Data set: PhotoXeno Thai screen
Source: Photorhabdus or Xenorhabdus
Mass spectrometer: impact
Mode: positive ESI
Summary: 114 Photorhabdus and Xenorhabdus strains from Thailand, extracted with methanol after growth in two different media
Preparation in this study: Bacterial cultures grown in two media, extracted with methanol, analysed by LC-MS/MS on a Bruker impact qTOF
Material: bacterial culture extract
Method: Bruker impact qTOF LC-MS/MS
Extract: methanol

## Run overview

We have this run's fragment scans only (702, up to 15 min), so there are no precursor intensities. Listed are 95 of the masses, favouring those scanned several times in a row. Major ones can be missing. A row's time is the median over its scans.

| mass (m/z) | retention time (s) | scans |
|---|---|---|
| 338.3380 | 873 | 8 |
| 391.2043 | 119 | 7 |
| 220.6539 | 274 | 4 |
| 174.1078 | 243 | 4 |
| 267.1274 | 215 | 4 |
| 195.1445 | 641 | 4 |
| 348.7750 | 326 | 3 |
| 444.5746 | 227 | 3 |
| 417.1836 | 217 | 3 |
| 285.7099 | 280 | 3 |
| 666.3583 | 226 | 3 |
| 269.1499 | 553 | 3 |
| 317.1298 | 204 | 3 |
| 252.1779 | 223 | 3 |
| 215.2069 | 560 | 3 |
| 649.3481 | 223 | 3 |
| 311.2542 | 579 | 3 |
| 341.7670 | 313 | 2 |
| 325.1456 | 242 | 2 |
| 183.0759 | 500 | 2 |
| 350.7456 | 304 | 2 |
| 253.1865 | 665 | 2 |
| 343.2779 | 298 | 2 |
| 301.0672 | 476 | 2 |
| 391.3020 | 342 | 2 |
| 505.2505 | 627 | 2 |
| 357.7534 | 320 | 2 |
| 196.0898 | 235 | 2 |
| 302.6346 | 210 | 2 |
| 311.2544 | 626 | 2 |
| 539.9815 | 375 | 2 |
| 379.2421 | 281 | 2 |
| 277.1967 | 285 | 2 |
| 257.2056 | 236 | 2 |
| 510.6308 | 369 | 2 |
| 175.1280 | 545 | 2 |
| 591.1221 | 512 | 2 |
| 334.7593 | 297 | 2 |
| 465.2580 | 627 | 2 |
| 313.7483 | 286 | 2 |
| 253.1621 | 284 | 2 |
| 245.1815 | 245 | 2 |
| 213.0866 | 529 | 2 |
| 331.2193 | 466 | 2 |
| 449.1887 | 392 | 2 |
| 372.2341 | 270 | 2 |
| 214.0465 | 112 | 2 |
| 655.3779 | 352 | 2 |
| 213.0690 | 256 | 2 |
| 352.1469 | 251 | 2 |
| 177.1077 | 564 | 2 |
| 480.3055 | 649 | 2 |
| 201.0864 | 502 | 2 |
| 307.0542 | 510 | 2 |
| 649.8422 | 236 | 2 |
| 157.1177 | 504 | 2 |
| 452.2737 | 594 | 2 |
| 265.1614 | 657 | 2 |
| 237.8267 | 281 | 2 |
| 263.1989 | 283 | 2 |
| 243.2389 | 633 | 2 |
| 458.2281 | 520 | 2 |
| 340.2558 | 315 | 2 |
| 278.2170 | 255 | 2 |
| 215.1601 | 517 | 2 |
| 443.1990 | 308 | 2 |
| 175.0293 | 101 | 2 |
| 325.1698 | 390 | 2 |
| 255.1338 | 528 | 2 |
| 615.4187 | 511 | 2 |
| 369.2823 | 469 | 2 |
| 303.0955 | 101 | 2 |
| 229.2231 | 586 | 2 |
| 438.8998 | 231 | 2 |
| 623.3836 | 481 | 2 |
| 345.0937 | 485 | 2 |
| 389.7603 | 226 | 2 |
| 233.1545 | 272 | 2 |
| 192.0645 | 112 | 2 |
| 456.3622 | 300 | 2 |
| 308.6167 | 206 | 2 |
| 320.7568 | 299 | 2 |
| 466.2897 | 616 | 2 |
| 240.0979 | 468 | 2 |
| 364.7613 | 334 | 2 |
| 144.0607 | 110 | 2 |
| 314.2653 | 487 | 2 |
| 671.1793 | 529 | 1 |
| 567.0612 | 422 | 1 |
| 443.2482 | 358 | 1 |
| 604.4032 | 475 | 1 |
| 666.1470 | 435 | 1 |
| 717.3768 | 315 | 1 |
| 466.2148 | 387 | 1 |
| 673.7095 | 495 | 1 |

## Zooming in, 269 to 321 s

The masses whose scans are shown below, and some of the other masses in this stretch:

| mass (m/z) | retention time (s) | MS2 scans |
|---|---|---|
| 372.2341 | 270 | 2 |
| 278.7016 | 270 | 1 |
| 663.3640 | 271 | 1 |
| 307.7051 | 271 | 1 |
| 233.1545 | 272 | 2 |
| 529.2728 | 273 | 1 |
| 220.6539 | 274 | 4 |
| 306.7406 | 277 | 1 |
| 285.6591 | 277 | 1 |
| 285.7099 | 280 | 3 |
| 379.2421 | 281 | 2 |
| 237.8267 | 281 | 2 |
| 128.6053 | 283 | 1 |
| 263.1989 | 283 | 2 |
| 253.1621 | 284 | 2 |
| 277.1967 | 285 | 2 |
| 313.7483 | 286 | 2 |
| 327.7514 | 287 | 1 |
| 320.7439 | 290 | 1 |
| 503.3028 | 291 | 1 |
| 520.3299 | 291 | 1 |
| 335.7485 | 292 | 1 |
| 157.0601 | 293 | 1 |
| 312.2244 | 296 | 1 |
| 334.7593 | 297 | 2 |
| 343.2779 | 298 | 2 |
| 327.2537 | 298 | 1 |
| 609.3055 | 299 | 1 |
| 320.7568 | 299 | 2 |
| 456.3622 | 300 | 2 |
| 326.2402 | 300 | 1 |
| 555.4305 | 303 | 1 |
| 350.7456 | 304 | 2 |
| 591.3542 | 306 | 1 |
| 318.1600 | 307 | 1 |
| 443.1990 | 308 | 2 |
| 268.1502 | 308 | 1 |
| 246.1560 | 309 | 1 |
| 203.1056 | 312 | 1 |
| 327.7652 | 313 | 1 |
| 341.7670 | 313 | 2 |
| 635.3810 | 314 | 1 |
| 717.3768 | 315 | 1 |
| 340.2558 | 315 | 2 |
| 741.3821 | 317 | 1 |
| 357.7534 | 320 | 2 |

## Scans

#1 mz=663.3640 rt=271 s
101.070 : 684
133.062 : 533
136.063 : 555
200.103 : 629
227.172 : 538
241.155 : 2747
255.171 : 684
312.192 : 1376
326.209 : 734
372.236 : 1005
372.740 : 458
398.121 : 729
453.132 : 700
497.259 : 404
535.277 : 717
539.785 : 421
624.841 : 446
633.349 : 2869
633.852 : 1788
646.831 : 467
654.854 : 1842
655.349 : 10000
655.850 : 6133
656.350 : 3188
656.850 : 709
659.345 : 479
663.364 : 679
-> Precursor loses CH2O to 633.349. Low-mass fragments fit 101.070 C4H9N2O+. No formula scored well. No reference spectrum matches.

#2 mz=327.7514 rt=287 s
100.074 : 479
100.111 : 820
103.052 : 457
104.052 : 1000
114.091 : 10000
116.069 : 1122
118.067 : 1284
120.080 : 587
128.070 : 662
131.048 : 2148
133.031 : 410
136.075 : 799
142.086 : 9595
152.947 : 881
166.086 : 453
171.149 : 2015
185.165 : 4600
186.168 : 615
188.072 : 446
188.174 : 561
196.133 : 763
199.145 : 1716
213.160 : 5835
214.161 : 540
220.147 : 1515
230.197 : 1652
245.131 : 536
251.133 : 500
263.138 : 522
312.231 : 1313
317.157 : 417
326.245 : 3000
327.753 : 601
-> Low-mass fragments fit 116.069 C5H10NO2+, 100.111 C6H14N+. No formula scored well. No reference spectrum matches.

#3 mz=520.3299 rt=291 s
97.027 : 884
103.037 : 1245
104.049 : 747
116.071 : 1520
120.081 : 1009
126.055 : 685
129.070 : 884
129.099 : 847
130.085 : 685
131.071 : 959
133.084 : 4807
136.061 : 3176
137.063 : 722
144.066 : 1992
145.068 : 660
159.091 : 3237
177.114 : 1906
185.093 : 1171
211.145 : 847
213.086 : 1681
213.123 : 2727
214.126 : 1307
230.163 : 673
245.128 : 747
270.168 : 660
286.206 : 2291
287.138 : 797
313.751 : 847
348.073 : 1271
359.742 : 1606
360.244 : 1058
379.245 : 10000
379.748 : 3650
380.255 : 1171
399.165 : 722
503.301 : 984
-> Best ion formula, uncertain: C22H50NO12+. A better scan would help confirm this.

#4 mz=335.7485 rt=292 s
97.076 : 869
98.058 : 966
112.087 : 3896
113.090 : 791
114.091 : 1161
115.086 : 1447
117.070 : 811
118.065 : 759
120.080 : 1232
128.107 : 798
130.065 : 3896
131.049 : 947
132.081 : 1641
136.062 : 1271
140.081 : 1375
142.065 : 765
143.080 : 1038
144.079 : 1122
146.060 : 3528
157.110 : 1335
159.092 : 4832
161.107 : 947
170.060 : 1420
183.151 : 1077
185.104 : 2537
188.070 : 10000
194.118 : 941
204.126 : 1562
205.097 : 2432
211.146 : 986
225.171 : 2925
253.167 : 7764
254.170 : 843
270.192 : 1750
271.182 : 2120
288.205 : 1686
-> Low-mass fragments fit 115.086 C5H11N2O+. No formula scored well. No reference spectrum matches.

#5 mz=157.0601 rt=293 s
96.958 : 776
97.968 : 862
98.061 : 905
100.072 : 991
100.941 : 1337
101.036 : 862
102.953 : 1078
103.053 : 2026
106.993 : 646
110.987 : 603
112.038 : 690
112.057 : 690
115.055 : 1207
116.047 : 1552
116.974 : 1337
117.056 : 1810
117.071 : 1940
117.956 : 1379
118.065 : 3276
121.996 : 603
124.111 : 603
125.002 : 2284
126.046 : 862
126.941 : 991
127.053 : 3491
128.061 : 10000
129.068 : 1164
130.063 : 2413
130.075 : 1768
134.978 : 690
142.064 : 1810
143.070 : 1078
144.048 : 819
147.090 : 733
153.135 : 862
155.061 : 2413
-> Low-mass fragments fit 98.061 C5H8NO+. No formula scored well. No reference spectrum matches.

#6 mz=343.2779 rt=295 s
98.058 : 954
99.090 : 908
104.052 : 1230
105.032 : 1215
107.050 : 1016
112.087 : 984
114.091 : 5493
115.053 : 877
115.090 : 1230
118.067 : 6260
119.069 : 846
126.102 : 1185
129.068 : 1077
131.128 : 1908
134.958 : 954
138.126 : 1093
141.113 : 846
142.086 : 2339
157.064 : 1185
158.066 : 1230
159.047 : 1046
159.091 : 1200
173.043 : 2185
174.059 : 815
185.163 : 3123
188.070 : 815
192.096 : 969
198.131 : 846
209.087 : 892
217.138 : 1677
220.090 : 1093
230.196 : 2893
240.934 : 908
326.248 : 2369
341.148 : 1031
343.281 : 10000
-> Best ion formula, uncertain: C16H35N6O2+. A better scan would help confirm this. Confidence 0.78.
Peaks:
  343.281: precursor
  230.196: C10H24N5O+ loss of C6H11NO
  217.138: C7H17N6O2+ loss of C9H18
  188.070: C11H10NO2+
  185.163: C10H21N2O+ loss of C6H14N4O
  159.091: C10H11N2+
  157.064: C11H9O+
  142.086: C7H12NO2+
  141.113: C6H13N4+
  138.126: C9H16N+
  131.128: C5H15N4+
  129.068: C10H9+
  126.102: C6H12N3+
  115.053: C9H7+
  114.091: C6H12NO+
  112.087: C5H10N3+
  107.050: C7H7O+
  105.032: C7H5O+
  99.090: C5H11N2+

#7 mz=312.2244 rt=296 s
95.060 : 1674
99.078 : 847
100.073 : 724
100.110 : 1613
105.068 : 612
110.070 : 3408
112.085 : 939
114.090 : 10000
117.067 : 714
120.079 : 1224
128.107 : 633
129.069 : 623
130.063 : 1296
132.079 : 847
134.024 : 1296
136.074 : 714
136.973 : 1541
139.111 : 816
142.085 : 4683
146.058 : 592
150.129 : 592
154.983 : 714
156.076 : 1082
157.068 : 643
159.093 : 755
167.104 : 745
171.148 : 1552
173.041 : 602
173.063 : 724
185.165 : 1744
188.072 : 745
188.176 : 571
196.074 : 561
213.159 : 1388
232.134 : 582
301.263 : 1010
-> Low-mass fragments fit 100.110 C6H14N+, 95.060 C5H7N2+. Candidate ion formulas, none certain: C16H30N3O3+, score 0.17. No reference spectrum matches.

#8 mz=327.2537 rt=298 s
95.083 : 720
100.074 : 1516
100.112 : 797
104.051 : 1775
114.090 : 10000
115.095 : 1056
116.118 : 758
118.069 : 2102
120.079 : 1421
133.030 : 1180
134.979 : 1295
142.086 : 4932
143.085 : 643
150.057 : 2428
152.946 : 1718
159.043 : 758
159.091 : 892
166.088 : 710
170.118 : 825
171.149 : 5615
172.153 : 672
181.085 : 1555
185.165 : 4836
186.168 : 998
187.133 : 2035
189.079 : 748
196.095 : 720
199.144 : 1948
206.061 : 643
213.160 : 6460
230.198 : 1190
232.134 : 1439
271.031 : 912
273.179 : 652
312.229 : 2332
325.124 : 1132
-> Low-mass fragments fit 116.118 C5H14N3+, 100.112 C6H14N+. No formula scored well. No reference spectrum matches.

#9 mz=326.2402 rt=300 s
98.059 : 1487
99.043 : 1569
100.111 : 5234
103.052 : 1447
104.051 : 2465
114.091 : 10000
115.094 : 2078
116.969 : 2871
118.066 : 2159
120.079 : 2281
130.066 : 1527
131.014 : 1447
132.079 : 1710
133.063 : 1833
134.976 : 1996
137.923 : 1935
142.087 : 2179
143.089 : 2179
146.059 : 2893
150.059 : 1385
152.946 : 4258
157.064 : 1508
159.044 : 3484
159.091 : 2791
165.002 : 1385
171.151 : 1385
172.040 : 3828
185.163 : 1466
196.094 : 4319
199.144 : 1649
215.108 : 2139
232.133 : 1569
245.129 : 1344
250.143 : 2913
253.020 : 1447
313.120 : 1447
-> Low-mass fragments fit 100.111 C6H14N+. No formula scored well. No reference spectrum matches.

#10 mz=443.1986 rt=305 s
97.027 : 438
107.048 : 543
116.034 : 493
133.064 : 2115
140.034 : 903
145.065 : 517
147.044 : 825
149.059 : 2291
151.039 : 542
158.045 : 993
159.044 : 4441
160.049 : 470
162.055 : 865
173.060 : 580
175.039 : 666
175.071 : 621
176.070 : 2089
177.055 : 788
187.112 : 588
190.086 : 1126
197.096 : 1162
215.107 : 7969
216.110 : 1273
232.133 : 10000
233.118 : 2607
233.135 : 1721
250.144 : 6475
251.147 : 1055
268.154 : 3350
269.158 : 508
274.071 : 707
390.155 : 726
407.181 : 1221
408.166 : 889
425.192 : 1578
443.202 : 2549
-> [M+H]+ of C20H30N2O9, probably Amicoumacin B, CC(C)CC(NC(=O)C(O)C(O)C(N)CC(=O)O)C(O)Cc1cccc(O)c1C(=O)O. Confidence 0.74. Likely class: Carboxylic acids and derivatives.
Peaks:
  443.202: precursor
  425.192: C20H29N2O8+ loss of H2O
  408.166: C20H26NO8+ loss of H2O + NH3
  407.181: C20H27N2O7+ loss of 2 H2O
  390.155: C20H24NO7+ loss of 2 H2O + NH3
  268.154: C14H22NO4+ (*NC(CC(C)C)C(O)Cc1cccc(O)c1C(=O)O)
  250.144: C14H20NO3+ loss of C6H11NO6
  233.118: C14H17O3+
  232.133: C14H18NO2+
  215.107: C14H15O2+
  197.096: C14H13O+
  190.086: C11H12NO2+
  187.112: C13H15O+
  177.055: C10H9O3+
  176.070: C10H10NO2+
  175.071: C6H11N2O4+
  175.039: C10H7O3+
  173.060: C11H9O2+
  162.055: C9H8NO2+
  159.044: C10H7O2+
  158.045: C6H8NO4+
  151.039: C8H7O3+ (*Cc1cccc(O)c1C(=O)O)
  149.059: C9H9O2+
  147.044: C9H7O2+
  145.065: C10H9O+
  140.034: C6H6NO3+
  133.064: C9H9O+
  116.034: C4H6NO3+
  107.048: C7H7O+
  97.027: C5H5O2+
Candidates for C20H30N2O9 [M+H]+, with the chance of each:
  Amicoumacin B, CC(C)CC(NC(=O)C(O)C(O)C(N)CC(=O)O)C(O)Cc1cccc(O)c1C(=O)O, p=0.74
  not listed, p=0.26

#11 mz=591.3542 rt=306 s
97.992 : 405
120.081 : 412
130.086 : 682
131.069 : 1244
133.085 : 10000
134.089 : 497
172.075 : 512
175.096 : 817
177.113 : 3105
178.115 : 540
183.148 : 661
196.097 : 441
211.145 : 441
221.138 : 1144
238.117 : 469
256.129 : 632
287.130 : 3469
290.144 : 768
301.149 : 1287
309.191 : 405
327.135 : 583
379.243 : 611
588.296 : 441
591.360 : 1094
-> [M+H]+ of C26H54O14, probably HO-PEG13-OH, OCCOCCOCCOCCOCCOCCOCCOCCOCCOCCOCCOCCOCCO. Confidence 0.85. Likely class: Organooxygen compounds.
Peaks:
  591.360: precursor
  309.191: C14H29O7+ (*CCOCCOCCOCCOCCOCCOCCO)
  301.149: C11H25O9+
  221.138: C10H21O5+ (*CCOCCOCCOCCOCCO)
  211.145: C16H19+
  177.113: C8H17O4+ (*CCOCCOCCOCCO)
  175.096: C8H15O4+
  133.085: C6H13O3+ (*CCOCCOCCO)
  131.069: C6H11O3+
Candidates for C26H54O14 [M+H]+, with the chance of each:
  HO-PEG13-OH, OCCOCCOCCOCCOCCOCCOCCOCCOCCOCCOCCOCCOCCO, p=0.85
  not listed, p=0.15

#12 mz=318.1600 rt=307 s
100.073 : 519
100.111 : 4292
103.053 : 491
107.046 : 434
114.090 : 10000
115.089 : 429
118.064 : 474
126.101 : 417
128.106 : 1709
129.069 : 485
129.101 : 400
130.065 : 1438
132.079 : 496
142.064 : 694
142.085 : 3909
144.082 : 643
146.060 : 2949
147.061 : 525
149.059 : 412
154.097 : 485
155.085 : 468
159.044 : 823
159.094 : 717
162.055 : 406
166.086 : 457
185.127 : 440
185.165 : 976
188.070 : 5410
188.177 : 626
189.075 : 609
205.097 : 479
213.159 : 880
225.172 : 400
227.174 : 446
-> Best ion formula, uncertain: C13H24N3O6+. This spectrum alone may not be enough to confirm it. Confidence 0.53.
Peaks:
  227.174: C12H23N2O2+ loss of CHNO4
  213.159: C11H21N2O2+ loss of C2H3NO4
  205.097: C11H13N2O2+
  188.070: C11H10NO2+
  185.165: C10H21N2O+ loss of C3H3NO5
  185.127: C9H17N2O2+ loss of C4H7NO4
  166.086: C9H12NO2+ loss of C4H12N2O4
  162.055: C9H8NO2+
  159.044: C10H7O2+
  155.085: C12H11+
  154.097: C7H12N3O+ loss of C6H12O5
  149.059: C9H9O2+
  146.060: C9H8NO+
  144.082: C10H10N+
  142.085: C7H12NO2+ loss of C6H12N2O4
  142.064: C10H8N+
  132.079: C9H10N+
  130.065: C9H8N+
  129.101: C6H13N2O+ loss of C7H11NO5
  129.069: C10H9+
  128.106: C7H14NO+ loss of C6H10N2O5
  126.101: C6H12N3+ loss of C7H12O6
  118.064: C8H8N+
  114.090: C6H12NO+
  107.046: C2H7N2O3+
  103.053: C8H7+
  100.111: C6H14N+
  100.073: C5H10NO+

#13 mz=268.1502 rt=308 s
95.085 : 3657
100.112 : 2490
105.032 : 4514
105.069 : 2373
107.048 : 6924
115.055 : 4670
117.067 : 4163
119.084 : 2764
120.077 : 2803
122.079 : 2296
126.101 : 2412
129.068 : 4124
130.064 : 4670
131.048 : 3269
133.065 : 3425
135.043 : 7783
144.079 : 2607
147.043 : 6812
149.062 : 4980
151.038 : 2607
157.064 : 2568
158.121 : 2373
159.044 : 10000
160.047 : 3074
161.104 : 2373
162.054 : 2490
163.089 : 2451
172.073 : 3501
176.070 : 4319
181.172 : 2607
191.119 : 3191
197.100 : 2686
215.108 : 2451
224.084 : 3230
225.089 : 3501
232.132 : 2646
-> C14H22NO4+; most likely C14H21NO4 as [M+H]+. No structure assigned. A better scan would help confirm this. Confidence 0.87.
Peaks:
  232.132: C14H18NO2+ loss of 2 H2O
  172.073: C11H10NO+
  157.064: C11H9O+
  151.038: C8H7O3+ loss of C6H15NO
  147.043: C9H7O2+
  144.079: C10H10N+
  135.043: C8H7O2+ loss of C6H15NO2
  133.065: C9H9O+ loss of C5H13NO3
  131.048: C9H7O+
  130.064: C9H8N+
  129.068: C10H9+
  122.079: C4H12NO3+ loss of C10H10O
  119.084: C9H11+ loss of C5H11NO4
  115.055: C9H7+
  107.048: C7H7O+ loss of C7H15NO3
  105.069: C8H9+ loss of C6H13NO4
  105.032: C7H5O+ loss of C7H17NO3
  100.112: C6H14N+ loss of C8H8O4
  95.085: C7H11+ loss of C7H11NO4

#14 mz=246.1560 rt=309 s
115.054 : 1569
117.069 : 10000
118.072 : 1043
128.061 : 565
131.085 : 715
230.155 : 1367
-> Candidate ion formulas, none certain: C14H20N3O+, score 0.10. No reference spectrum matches.

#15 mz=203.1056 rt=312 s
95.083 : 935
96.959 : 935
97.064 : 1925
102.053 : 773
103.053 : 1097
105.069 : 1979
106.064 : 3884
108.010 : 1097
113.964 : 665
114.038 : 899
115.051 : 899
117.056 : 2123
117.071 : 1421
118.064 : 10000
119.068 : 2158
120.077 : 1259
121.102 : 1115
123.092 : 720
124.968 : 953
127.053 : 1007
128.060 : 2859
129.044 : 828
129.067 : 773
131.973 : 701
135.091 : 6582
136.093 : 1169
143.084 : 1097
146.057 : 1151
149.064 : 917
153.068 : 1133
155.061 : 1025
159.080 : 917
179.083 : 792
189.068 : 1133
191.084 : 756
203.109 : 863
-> Precursor loses C2H4O2 to 143.084. Low-mass fragments fit 123.092 C7H11N2+, 121.102 C9H13+. No formula scored well. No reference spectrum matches.

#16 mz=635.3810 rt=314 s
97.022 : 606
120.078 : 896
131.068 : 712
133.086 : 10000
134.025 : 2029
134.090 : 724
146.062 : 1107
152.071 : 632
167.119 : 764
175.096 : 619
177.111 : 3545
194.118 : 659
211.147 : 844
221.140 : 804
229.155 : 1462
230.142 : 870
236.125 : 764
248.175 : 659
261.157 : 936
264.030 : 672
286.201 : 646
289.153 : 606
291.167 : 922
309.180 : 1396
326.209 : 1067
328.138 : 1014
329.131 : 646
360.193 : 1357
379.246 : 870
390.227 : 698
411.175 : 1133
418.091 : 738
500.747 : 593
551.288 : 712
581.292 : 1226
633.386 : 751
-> [M+H]+ of C28H58O15, probably HO-PEG14-OH, OCCOCCOCCOCCOCCOCCOCCOCCOCCOCCOCCOCCOCCOCCO. Confidence 0.85. Likely class: Organooxygen compounds.
Peaks:
  551.288: C22H47O15+ loss of C6H12
  309.180: C21H25O2+
  229.155: C16H21O+
  211.147: C16H19+
  177.111: C8H17O4+ (*CCOCCOCCOCCO)
  175.096: C8H15O4+
  133.086: C6H13O3+ (*CCOCCOCCO)
  131.068: C6H11O3+
Candidates for C28H58O15 [M+H]+, with the chance of each:
  HO-PEG14-OH, OCCOCCOCCOCCOCCOCCOCCOCCOCCOCCOCCOCCOCCOCCO, p=0.85
  COC(COCCO)COCC(COCC(COCC(COCC(COCC(COCCO)OC)OC)OC)OC)OC, p=0.05
  not listed, p=0.10

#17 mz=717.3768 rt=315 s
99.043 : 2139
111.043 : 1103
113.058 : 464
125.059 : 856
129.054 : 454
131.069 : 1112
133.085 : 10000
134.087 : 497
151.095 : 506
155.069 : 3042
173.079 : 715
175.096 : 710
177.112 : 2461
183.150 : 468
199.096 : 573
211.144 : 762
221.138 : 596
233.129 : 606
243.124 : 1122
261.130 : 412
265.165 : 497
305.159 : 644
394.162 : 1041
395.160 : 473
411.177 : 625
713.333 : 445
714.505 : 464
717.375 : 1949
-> Candidate ion formulas, none certain: C39H57O12+, score 0.27; C37H58NaO12+, score 0.13. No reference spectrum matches.

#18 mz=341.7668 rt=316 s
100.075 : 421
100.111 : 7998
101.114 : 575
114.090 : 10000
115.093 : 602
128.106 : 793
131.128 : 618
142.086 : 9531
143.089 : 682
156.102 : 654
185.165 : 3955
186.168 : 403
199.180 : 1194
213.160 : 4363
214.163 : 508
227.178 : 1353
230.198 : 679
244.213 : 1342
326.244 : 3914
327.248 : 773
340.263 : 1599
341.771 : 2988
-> Low-mass fragments fit 131.128 C5H15N4+, 100.111 C6H14N+. No formula scored well. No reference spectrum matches.

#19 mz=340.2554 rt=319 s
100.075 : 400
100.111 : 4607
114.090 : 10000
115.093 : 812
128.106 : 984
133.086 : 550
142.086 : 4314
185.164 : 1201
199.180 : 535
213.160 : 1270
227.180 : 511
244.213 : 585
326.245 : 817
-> Low-mass fragments fit 100.111 C6H14N+. Candidate ion formulas, none certain: C18H34N3O3+, score 0.16. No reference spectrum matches.

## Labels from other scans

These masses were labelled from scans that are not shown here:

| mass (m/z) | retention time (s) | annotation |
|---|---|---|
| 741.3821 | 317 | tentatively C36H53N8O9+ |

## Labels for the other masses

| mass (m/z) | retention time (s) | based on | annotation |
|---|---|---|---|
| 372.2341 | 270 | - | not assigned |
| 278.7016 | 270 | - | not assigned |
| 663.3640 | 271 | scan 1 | not assigned |
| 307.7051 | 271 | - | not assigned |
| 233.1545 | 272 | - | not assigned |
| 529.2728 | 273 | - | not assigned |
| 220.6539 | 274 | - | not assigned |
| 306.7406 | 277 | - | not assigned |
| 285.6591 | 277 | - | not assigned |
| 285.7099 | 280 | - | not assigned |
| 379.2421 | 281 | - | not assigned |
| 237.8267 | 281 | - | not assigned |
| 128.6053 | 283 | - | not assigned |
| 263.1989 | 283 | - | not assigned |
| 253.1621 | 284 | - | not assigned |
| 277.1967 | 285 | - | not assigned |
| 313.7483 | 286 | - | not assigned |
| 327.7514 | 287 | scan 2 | not assigned |
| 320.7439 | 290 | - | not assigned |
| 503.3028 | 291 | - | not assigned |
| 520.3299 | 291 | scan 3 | tentatively C22H50NO12+ |
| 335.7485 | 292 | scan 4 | not assigned |
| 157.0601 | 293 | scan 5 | not assigned |
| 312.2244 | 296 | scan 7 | not assigned |
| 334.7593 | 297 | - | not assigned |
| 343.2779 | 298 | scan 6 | tentatively C16H35N6O2+ |
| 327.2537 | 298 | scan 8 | not assigned |
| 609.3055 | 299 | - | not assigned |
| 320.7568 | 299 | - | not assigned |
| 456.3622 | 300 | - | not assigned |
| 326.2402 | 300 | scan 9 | not assigned |
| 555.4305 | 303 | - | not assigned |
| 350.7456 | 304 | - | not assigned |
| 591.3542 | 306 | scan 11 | likely HO-PEG13-OH, C26H54O14 [M+H]+, usually a lab contaminant |
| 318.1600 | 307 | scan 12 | tentatively C13H24N3O6+ |
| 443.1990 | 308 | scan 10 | likely Amicoumacin B, C20H30N2O9 [M+H]+ |
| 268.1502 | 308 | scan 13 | probably C14H21NO4 [M+H]+ |
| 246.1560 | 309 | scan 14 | not assigned |
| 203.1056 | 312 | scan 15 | not assigned |
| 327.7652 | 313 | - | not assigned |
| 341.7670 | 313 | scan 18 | not assigned |
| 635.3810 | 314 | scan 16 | likely HO-PEG14-OH, C28H58O15 [M+H]+, usually a lab contaminant |
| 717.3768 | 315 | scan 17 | not assigned |
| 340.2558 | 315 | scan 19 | not assigned |
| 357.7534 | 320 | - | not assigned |